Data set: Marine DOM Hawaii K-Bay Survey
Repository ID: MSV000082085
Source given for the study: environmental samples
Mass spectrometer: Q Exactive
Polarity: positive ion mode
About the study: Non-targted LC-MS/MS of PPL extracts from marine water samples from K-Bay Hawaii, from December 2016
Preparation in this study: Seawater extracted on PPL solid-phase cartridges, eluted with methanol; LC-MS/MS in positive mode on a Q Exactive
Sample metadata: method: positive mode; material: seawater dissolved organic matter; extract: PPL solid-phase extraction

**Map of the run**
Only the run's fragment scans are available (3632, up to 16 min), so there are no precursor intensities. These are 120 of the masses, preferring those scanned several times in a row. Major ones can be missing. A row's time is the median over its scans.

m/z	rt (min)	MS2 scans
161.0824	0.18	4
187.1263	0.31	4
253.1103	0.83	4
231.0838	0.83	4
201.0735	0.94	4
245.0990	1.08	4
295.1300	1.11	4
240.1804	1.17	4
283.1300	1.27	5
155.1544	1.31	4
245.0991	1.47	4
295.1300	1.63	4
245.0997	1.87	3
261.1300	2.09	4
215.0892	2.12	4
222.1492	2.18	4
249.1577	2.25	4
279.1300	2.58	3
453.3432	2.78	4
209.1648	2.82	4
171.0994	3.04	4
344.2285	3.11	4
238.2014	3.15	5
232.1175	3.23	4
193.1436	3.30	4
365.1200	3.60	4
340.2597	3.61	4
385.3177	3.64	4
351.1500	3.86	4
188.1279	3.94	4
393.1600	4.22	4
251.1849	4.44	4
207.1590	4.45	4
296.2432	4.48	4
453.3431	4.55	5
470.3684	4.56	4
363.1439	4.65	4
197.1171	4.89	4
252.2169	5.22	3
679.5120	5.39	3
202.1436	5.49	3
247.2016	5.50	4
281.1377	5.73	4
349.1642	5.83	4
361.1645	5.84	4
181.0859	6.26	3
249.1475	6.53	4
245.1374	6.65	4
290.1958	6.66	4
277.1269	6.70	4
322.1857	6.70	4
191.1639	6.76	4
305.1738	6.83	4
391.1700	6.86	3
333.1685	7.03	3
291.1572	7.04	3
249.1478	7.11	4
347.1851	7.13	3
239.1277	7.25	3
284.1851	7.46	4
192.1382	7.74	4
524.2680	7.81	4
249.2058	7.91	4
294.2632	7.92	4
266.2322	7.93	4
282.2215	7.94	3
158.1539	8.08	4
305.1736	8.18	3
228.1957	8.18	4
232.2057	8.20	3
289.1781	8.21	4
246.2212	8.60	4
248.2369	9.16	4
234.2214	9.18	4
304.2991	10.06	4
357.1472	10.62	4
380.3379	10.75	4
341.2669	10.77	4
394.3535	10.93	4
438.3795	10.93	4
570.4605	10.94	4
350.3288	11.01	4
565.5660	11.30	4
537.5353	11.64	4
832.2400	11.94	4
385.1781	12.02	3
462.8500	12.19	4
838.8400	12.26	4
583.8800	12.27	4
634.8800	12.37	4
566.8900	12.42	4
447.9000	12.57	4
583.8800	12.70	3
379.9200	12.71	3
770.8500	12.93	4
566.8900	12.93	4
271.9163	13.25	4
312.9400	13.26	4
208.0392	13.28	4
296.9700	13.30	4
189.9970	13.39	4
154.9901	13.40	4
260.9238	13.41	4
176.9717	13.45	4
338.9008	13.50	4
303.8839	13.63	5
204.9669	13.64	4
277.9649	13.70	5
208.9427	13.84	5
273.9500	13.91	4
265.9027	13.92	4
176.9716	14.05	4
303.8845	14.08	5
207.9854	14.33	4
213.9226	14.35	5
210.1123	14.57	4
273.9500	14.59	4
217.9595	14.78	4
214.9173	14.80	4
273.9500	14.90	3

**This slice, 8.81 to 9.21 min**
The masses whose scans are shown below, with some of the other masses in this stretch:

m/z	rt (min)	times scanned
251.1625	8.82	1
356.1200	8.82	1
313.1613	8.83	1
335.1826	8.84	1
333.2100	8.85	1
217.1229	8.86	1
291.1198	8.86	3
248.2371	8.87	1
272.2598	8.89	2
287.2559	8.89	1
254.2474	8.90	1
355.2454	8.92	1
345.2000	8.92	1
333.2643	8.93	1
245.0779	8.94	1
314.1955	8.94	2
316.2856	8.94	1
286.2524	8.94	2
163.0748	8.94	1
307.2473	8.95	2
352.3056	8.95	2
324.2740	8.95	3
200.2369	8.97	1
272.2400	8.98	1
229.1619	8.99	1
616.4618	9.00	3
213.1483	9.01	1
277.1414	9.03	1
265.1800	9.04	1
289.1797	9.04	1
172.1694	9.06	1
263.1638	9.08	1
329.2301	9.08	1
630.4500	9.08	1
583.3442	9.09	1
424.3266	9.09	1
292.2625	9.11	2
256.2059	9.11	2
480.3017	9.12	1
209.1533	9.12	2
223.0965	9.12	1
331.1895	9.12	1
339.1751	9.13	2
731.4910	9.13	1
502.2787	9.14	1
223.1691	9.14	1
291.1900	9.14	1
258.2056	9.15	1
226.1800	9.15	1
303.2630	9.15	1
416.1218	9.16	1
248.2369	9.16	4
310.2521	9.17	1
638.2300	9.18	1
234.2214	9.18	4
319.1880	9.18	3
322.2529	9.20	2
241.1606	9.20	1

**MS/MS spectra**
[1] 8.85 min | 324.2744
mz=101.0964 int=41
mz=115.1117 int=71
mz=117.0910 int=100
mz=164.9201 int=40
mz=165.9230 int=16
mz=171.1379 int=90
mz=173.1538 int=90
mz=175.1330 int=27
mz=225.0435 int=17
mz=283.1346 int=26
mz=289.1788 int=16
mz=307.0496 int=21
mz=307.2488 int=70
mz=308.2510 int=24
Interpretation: Losses from the precursor: NH3 to 307.2488. Formula: undetermined. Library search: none.

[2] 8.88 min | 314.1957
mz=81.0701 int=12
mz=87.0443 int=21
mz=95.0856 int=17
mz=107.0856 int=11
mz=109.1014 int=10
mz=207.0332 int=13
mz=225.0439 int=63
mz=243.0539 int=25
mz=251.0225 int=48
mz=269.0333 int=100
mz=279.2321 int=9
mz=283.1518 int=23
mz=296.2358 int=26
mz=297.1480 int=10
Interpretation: Tentative composition C16H28NO5+. This spectrum alone may not be enough to confirm it. Much of the strong signal is not assigned to this ion.

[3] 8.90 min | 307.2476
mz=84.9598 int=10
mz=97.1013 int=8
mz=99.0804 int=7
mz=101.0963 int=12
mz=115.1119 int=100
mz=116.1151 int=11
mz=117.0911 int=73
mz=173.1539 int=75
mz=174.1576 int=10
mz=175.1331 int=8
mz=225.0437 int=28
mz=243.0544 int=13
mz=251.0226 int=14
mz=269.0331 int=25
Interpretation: C16H35O5+; most likely C16H34O5 as [M+H]+. No structure assigned.
Assigned peaks:
97.1013: C7H13+
99.0804: C6H11O+
101.0963: C6H13O+
115.1119: C7H15O+
117.0911: C6H13O2+
173.1539: C10H21O2+
175.1331: C9H19O3+

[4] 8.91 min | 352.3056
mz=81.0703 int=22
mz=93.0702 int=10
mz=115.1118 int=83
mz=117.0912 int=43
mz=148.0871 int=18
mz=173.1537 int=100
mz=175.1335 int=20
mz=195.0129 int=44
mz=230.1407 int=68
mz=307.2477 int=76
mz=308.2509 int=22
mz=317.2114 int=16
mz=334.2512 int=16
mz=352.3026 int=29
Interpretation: C18H42NO5+; most likely C18H38O5 as [M+NH4]+. No structure assigned.
Chance of each structure for C18H38O5 [M+NH4]+:
1-[2-[2-[2-(2-ethoxypropoxy)propoxy]propoxy]propoxy]butane, CCCCOCC(C)OCC(C)OCC(C)OCC(C)OCC: 13%
none of these: 87%
Assigned peaks:
81.0703: C6H9+
93.0702: C7H9+
115.1118: C7H15O+
117.0912: C6H13O2+
173.1537: C10H21O2+
175.1335: C9H19O3+
307.2477: C16H35O5+ (C2H7N lost)
352.3026: precursor

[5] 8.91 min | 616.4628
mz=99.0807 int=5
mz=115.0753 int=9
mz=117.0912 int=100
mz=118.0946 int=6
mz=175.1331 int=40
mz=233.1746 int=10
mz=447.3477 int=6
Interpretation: PPG (10), CC(O)COC(C)COC(C)COC(C)COC(C)COC(C)COC(C)COC(C)COC(C)COC(C)CO or a close isomer (C30H62O11, [M+NH4]+).
Chance of each structure for C30H62O11 [M+NH4]+:
PPG (10), CC(O)COC(C)COC(C)COC(C)COC(C)COC(C)COC(C)COC(C)COC(C)COC(C)CO: 48%
CC(O)COC(C)COC(C)COC(C)COC(C)COCC(C)OCC(C)OCC(C)OCC(C)OCC(C)O: 10%
none of these: 42%
Assigned peaks:
99.0807: C6H11O+
115.0753: C6H11O2+
117.0912: C6H13O2+
175.1331: C9H19O3+
233.1746: C12H25O4+

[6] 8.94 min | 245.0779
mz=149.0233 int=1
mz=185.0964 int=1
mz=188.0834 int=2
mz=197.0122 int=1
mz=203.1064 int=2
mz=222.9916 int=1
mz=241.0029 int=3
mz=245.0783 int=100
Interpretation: Ion formula C12H14NaO4+; adduct and structure open. A better scan would help confirm this.

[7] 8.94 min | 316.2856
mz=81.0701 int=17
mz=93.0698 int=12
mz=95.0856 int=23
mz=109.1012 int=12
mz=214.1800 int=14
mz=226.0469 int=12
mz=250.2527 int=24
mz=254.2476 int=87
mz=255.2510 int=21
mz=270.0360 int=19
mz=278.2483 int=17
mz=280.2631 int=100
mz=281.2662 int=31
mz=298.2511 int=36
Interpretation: Tentative composition C18H38NO3+.
Assigned peaks:
81.0701: C6H9+
93.0698: C7H9+
95.0856: C7H11+
109.1012: C8H13+
214.1800: C12H24NO2+
250.2527: C17H32N+
254.2476: C16H32NO+ (C2H6O2 lost)
280.2631: C18H34NO+ (2 H2O lost)

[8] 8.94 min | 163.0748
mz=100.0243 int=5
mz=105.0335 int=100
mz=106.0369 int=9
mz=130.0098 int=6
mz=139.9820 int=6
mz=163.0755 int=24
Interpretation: Ion formula C10H11O2+; adduct and structure open.
Chance of each structure for C10H10O2 [M+H]+:
Allyl benzoate, C=CCOC(=O)c1ccccc1: 48%
Benzoylacetone, CC(=O)CC(=O)c1ccccc1: 17%
none of these: 35%
Assigned peaks:
105.0335: C7H5O+ (C3H6O lost)
163.0755: precursor

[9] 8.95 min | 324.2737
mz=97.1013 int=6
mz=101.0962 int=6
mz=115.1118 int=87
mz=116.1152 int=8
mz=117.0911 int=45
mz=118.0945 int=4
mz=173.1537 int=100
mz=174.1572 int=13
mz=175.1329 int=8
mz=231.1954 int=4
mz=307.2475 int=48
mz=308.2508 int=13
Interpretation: Elutes with scan 3, and the two masses fit one molecule, C16H34O5, as [M+H]+ there and [M+NH4]+ here. The ion is then C16H38NO5+.
Chance of each structure for C16H34O5 [M+NH4]+:
CCCCOCC(C)OCC(C)OCC(C)OCC(C)O: 45%
3-[3-[3-(3-butoxypropoxy)propoxy]propoxy]propan-1-ol, CCCCOCCCOCCCOCCCOCCCO: 16%
2-[2-[2-(2-butoxypropoxy)propoxy]propoxy]propan-1-ol, CCCCOC(C)COC(C)COC(C)COC(C)CO: 4%
none of these: 35%
Assigned peaks:
97.1013: C7H13+
101.0962: C6H13O+
115.1118: C7H15O+
117.0911: C6H13O2+
173.1537: C10H21O2+
175.1329: C9H19O3+
231.1954: C13H27O3+
307.2475: C16H35O5+ (NH3 lost)

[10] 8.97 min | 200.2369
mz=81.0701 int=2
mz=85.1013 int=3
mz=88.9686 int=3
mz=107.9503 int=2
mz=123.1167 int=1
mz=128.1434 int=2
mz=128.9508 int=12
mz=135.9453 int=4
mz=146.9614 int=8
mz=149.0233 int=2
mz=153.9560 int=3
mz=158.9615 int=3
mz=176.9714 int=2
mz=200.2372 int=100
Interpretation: Tentative composition C13H30N+. This spectrum alone may not be enough to confirm it.

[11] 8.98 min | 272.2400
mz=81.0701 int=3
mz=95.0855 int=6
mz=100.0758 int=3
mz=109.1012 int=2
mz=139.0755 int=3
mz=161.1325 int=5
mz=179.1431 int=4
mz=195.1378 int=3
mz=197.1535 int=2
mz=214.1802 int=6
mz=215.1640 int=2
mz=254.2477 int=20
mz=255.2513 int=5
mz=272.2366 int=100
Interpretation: Formula: undetermined. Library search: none.

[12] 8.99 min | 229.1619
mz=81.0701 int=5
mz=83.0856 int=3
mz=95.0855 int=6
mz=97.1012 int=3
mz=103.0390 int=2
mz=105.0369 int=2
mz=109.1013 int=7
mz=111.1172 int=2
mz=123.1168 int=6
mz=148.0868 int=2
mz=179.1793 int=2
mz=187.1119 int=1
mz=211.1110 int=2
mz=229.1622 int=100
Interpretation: C13H25OS+; most likely C13H24OS as [M+H]+. No structure assigned.
Assigned peaks:
81.0701: C6H9+
83.0856: C6H11+
95.0855: C7H11+
97.1012: C7H13+
105.0369: C4H9OS+
109.1013: C8H13+
111.1172: C8H15+
123.1168: C9H15+
179.1793: C13H23+ (H2OS lost)
229.1622: precursor

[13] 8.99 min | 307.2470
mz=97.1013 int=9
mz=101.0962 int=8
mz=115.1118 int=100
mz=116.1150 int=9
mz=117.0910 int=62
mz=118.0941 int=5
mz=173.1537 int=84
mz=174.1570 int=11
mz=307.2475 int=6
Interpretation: C16H35O5+; most likely C16H34O5 as [M+H]+. No structure assigned.
Assigned peaks:
97.1013: C7H13+
101.0962: C6H13O+
115.1118: C7H15O+
117.0910: C6H13O2+
173.1537: C10H21O2+
307.2475: precursor

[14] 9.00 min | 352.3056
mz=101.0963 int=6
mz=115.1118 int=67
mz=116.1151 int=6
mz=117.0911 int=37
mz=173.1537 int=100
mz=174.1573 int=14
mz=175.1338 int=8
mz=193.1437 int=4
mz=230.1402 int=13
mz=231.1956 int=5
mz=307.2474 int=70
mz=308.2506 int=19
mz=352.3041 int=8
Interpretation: C18H42NO5+; most likely C18H38O5 as [M+NH4]+. No structure assigned.
Chance of each structure for C18H38O5 [M+NH4]+:
1-[2-[2-[2-(2-ethoxypropoxy)propoxy]propoxy]propoxy]butane, CCCCOCC(C)OCC(C)OCC(C)OCC(C)OCC: 14%
none of these: 86%
Assigned peaks:
101.0963: C6H13O+
115.1118: C7H15O+
117.0911: C6H13O2+
173.1537: C10H21O2+
175.1338: C9H19O3+
193.1437: C9H21O4+
307.2474: C16H35O5+ (C2H7N lost)
352.3041: precursor

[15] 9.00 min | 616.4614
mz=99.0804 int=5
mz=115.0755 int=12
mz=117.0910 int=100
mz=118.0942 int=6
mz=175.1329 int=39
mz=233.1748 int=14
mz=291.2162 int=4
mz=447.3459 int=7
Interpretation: PPG (10), CC(O)COC(C)COC(C)COC(C)COC(C)COC(C)COC(C)COC(C)COC(C)COC(C)CO or a close isomer (C30H62O11, [M+NH4]+).
Chance of each structure for C30H62O11 [M+NH4]+:
PPG (10), CC(O)COC(C)COC(C)COC(C)COC(C)COC(C)COC(C)COC(C)COC(C)COC(C)CO: 47%
CC(O)COC(C)COC(C)COC(C)COC(C)COCC(C)OCC(C)OCC(C)OCC(C)OCC(C)O: 10%
none of these: 43%
Assigned peaks:
99.0804: C6H11O+
115.0755: C6H11O2+
117.0910: C6H13O2+
175.1329: C9H19O3+
233.1748: C12H25O4+
291.2162: C15H31O5+

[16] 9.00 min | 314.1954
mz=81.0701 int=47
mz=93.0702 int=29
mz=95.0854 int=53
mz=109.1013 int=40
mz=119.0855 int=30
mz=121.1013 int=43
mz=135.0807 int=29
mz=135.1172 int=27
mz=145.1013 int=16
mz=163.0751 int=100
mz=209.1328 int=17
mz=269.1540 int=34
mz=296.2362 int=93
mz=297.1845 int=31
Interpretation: Tentative composition C16H28NO5+. This ion alone may not settle the call.
Assigned peaks:
81.0701: C6H9+
93.0702: C7H9+
95.0854: C7H11+
109.1013: C8H13+
119.0855: C9H11+
121.1013: C9H13+
135.0807: C9H11O+
135.1172: C10H15+
145.1013: C11H13+
163.0751: C10H11O2+

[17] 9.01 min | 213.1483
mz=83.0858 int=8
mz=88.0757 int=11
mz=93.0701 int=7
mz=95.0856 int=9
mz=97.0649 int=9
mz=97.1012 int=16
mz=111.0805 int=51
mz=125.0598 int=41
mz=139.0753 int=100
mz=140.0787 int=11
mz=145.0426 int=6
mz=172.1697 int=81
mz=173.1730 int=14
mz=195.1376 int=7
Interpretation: C12H21O3+; most likely C12H20O3 as [M+H]+. No structure assigned.
Assigned peaks:
83.0858: C6H11+
93.0701: C7H9+
95.0856: C7H11+
97.0649: C6H9O+
97.1012: C7H13+
111.0805: C7H11O+
125.0598: C7H9O2+ (C5H12O lost)
139.0753: C8H11O2+ (C4H10O lost)
195.1376: C12H19O2+ (H2O lost)

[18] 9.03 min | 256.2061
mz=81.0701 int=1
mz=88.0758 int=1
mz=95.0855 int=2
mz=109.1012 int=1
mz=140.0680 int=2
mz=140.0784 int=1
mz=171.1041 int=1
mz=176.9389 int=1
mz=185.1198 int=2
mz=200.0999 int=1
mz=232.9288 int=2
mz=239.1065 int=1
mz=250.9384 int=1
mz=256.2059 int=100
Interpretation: Low-mass fragments fit 109.1012 C8H13+, 95.0855 C7H11+, 81.0701 C6H9+. Formula: undetermined. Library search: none.

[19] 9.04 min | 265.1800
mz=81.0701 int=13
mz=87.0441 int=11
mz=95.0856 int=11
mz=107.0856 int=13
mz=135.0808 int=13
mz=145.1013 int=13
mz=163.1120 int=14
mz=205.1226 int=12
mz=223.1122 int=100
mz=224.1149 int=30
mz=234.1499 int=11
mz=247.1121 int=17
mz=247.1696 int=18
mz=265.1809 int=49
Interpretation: Ion formula C16H25O3+; adduct and structure open.

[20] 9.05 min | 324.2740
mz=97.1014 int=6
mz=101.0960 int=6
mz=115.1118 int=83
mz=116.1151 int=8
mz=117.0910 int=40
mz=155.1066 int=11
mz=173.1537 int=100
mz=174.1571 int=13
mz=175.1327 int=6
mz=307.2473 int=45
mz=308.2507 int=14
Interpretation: Elutes with scan 3, and the two masses fit one molecule, C16H34O5, as [M+H]+ there and [M+NH4]+ here. The ion is then C16H38NO5+.
Chance of each structure for C16H34O5 [M+NH4]+:
CCCCOCC(C)OCC(C)OCC(C)OCC(C)O: 45%
3-[3-[3-(3-butoxypropoxy)propoxy]propoxy]propan-1-ol, CCCCOCCCOCCCOCCCOCCCO: 16%
2-[2-[2-(2-butoxypropoxy)propoxy]propoxy]propan-1-ol, CCCCOC(C)COC(C)COC(C)COC(C)CO: 4%
none of these: 35%
Assigned peaks:
97.1014: C7H13+
101.0960: C6H13O+
115.1118: C7H15O+
117.0910: C6H13O2+
155.1066: C9H15O2+
173.1537: C10H21O2+
175.1327: C9H19O3+
307.2473: C16H35O5+ (NH3 lost)

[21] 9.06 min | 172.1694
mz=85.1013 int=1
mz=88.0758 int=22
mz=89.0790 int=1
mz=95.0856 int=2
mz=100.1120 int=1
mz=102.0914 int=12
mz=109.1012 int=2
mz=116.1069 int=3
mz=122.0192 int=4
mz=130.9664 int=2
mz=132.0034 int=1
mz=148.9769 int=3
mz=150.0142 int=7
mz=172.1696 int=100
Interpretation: Ion formula C10H22NO+; adduct and structure open.
Assigned peaks:
85.1013: C6H13+ (C4H9NO lost)
88.0758: C4H10NO+ (C6H12 lost)
95.0856: C7H11+
100.1120: C6H14N+ (C4H8O lost)
102.0914: C5H12NO+ (C5H10 lost)
109.1012: C8H13+
116.1069: C6H14NO+ (C4H8 lost)
172.1696: precursor

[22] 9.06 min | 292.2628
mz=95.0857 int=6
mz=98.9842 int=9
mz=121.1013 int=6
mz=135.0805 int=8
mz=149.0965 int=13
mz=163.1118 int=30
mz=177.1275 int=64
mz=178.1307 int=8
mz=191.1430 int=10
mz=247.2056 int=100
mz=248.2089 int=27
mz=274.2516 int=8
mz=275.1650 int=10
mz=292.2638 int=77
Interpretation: Ion formula C19H34NO+; adduct and structure open. Likely class: Benzene and substituted derivatives.
Assigned peaks:
95.0857: C7H11+
121.1013: C9H13+
135.0805: C9H11O+
149.0965: C10H13O+
163.1118: C11H15O+
177.1275: C12H17O+
191.1430: C13H19O+
247.2056: C17H27O+ (C2H7N lost)
274.2516: C19H32N+ (H2O lost)
292.2638: precursor

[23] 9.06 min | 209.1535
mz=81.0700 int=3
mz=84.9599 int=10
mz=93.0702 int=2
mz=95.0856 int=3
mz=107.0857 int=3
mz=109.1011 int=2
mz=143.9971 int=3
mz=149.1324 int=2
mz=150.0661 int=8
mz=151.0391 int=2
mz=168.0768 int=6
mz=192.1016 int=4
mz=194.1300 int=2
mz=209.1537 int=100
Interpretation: Ion formula C13H21O2+; adduct and structure open.

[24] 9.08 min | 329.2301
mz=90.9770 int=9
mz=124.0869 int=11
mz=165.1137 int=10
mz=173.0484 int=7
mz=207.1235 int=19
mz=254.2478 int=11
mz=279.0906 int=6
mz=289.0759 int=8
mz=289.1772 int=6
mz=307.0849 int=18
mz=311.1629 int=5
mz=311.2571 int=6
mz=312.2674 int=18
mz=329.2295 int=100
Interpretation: Tentative composition C16H34NaO5+. This ion alone may not settle the call.

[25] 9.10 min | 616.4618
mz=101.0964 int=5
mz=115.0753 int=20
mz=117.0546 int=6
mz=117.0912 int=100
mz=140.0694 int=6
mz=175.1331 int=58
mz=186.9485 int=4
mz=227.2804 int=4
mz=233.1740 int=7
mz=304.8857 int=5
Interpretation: PPG (10), CC(O)COC(C)COC(C)COC(C)COC(C)COC(C)COC(C)COC(C)COC(C)COC(C)CO or a close isomer (C30H62O11, [M+NH4]+). Likely class: Organooxygen compounds.
Chance of each structure for C30H62O11 [M+NH4]+:
PPG (10), CC(O)COC(C)COC(C)COC(C)COC(C)COC(C)COC(C)COC(C)COC(C)COC(C)CO: 47%
CC(O)COC(C)COC(C)COC(C)COC(C)COCC(C)OCC(C)OCC(C)OCC(C)OCC(C)O: 10%
none of these: 43%
Assigned peaks:
101.0964: C6H13O+
115.0753: C6H11O2+
117.0546: C5H9O3+
117.0912: C6H13O2+
175.1331: C9H19O3+
233.1740: C12H25O4+

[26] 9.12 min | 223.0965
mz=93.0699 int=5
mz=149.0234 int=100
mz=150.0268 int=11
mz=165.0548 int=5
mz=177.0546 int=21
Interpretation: Best structure, with high confidence: Diethyl phthalate, CCOC(=O)c1ccccc1C(=O)OCC (C12H14O4, [M+H]+). Likely class: Benzene and substituted derivatives.
Chance of each structure for C12H14O4 [M+H]+:
Diethyl phthalate, CCOC(=O)c1ccccc1C(=O)OCC: 91%
none of these: 9%
Assigned peaks:
93.0699: C7H9+
149.0234: C8H5O3+ (C4H10O lost)
165.0548: C9H9O3+ (C3H6O lost)
177.0546: C10H9O3+ (C2H6O lost)

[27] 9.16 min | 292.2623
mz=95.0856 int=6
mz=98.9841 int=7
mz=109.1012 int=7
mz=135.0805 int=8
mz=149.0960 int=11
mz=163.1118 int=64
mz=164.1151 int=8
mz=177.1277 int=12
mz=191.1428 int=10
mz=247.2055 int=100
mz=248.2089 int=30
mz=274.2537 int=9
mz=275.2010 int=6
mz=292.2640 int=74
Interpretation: Ion formula C19H34NO+; adduct and structure open.
Assigned peaks:
95.0856: C7H11+
109.1012: C8H13+
135.0805: C9H11O+
149.0960: C10H13O+
163.1118: C11H15O+
177.1277: C12H17O+
191.1428: C13H19O+
247.2055: C17H27O+ (C2H7N lost)
274.2537: C19H32N+ (H2O lost)
292.2640: precursor

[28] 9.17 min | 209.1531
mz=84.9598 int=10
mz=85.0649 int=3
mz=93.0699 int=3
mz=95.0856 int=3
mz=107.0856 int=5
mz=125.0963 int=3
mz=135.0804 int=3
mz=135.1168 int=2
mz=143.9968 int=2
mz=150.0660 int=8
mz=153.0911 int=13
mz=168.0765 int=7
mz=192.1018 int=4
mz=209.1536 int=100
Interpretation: Ion formula C13H21O2+; adduct and structure open.
Chance of each structure for C13H20O2 [M+H]+:
CC(=O)C=CC12OC1(C)CCCC2(C)C: 24%
none of these: 76%
Assigned peaks:
85.0649: C5H9O+
93.0699: C7H9+
95.0856: C7H11+
107.0856: C8H11+
125.0963: C8H13O+ (C5H8O lost)
135.0804: C9H11O+ (C4H10O lost)
135.1168: C10H15+ (C3H6O2 lost)
153.0911: C9H13O2+ (C4H8 lost)
209.1536: precursor

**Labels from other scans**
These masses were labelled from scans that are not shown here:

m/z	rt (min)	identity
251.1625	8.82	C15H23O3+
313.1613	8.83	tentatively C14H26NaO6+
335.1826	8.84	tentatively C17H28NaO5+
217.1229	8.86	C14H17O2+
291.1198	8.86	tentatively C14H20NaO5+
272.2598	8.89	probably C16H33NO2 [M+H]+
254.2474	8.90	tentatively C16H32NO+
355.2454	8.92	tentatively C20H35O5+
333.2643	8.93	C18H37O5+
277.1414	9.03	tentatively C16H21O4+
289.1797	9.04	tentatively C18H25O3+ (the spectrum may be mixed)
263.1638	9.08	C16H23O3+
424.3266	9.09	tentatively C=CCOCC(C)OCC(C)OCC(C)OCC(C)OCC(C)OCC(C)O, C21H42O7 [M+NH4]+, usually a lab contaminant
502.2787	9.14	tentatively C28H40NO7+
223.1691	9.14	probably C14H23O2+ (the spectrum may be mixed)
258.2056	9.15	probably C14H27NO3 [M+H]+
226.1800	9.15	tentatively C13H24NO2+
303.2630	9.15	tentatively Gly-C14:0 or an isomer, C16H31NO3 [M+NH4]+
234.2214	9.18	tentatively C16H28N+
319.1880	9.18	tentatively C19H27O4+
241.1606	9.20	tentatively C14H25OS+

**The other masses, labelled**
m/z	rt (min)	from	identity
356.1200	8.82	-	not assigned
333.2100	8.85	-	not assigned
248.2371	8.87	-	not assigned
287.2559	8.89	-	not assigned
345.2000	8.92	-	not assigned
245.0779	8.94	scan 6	probably C12H14NaO4+
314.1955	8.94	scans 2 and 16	tentatively C16H28NO5+ (the spectrum may be mixed)
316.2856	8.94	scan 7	tentatively C18H38NO3+
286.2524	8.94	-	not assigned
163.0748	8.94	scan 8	C10H11O2+
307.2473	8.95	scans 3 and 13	probably C16H34O5 [M+H]+
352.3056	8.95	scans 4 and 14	probably C18H38O5 [M+NH4]+
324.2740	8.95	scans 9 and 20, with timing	probably [M+NH4]+ of the molecule that gives 307.2473 (C16H34O5)
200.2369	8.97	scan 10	tentatively C13H30N+
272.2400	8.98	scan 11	not assigned
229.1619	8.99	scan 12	probably C13H24OS [M+H]+
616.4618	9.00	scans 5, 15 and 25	PPG (10) or an isomer, C30H62O11 [M+NH4]+, usually a lab contaminant
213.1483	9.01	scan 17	probably C12H20O3 [M+H]+
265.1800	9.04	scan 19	probably C16H25O3+
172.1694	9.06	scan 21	C10H22NO+
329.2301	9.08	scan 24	tentatively C16H34NaO5+
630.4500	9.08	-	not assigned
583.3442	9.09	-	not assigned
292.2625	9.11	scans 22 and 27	C19H34NO+
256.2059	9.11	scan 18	not assigned
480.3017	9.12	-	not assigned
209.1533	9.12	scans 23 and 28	probably C13H21O2+
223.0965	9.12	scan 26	Diethyl phthalate, C12H14O4 [M+H]+, usually a lab contaminant
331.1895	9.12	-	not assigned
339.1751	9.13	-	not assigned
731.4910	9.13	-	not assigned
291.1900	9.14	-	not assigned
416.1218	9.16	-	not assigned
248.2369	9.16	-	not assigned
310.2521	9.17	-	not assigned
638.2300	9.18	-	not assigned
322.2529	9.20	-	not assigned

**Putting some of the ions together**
- At 8.95 min, 2 masses probably come from one molecule, C16H34O5: 307.2473 [M+H]+ and 324.2740 [M+NH4]+.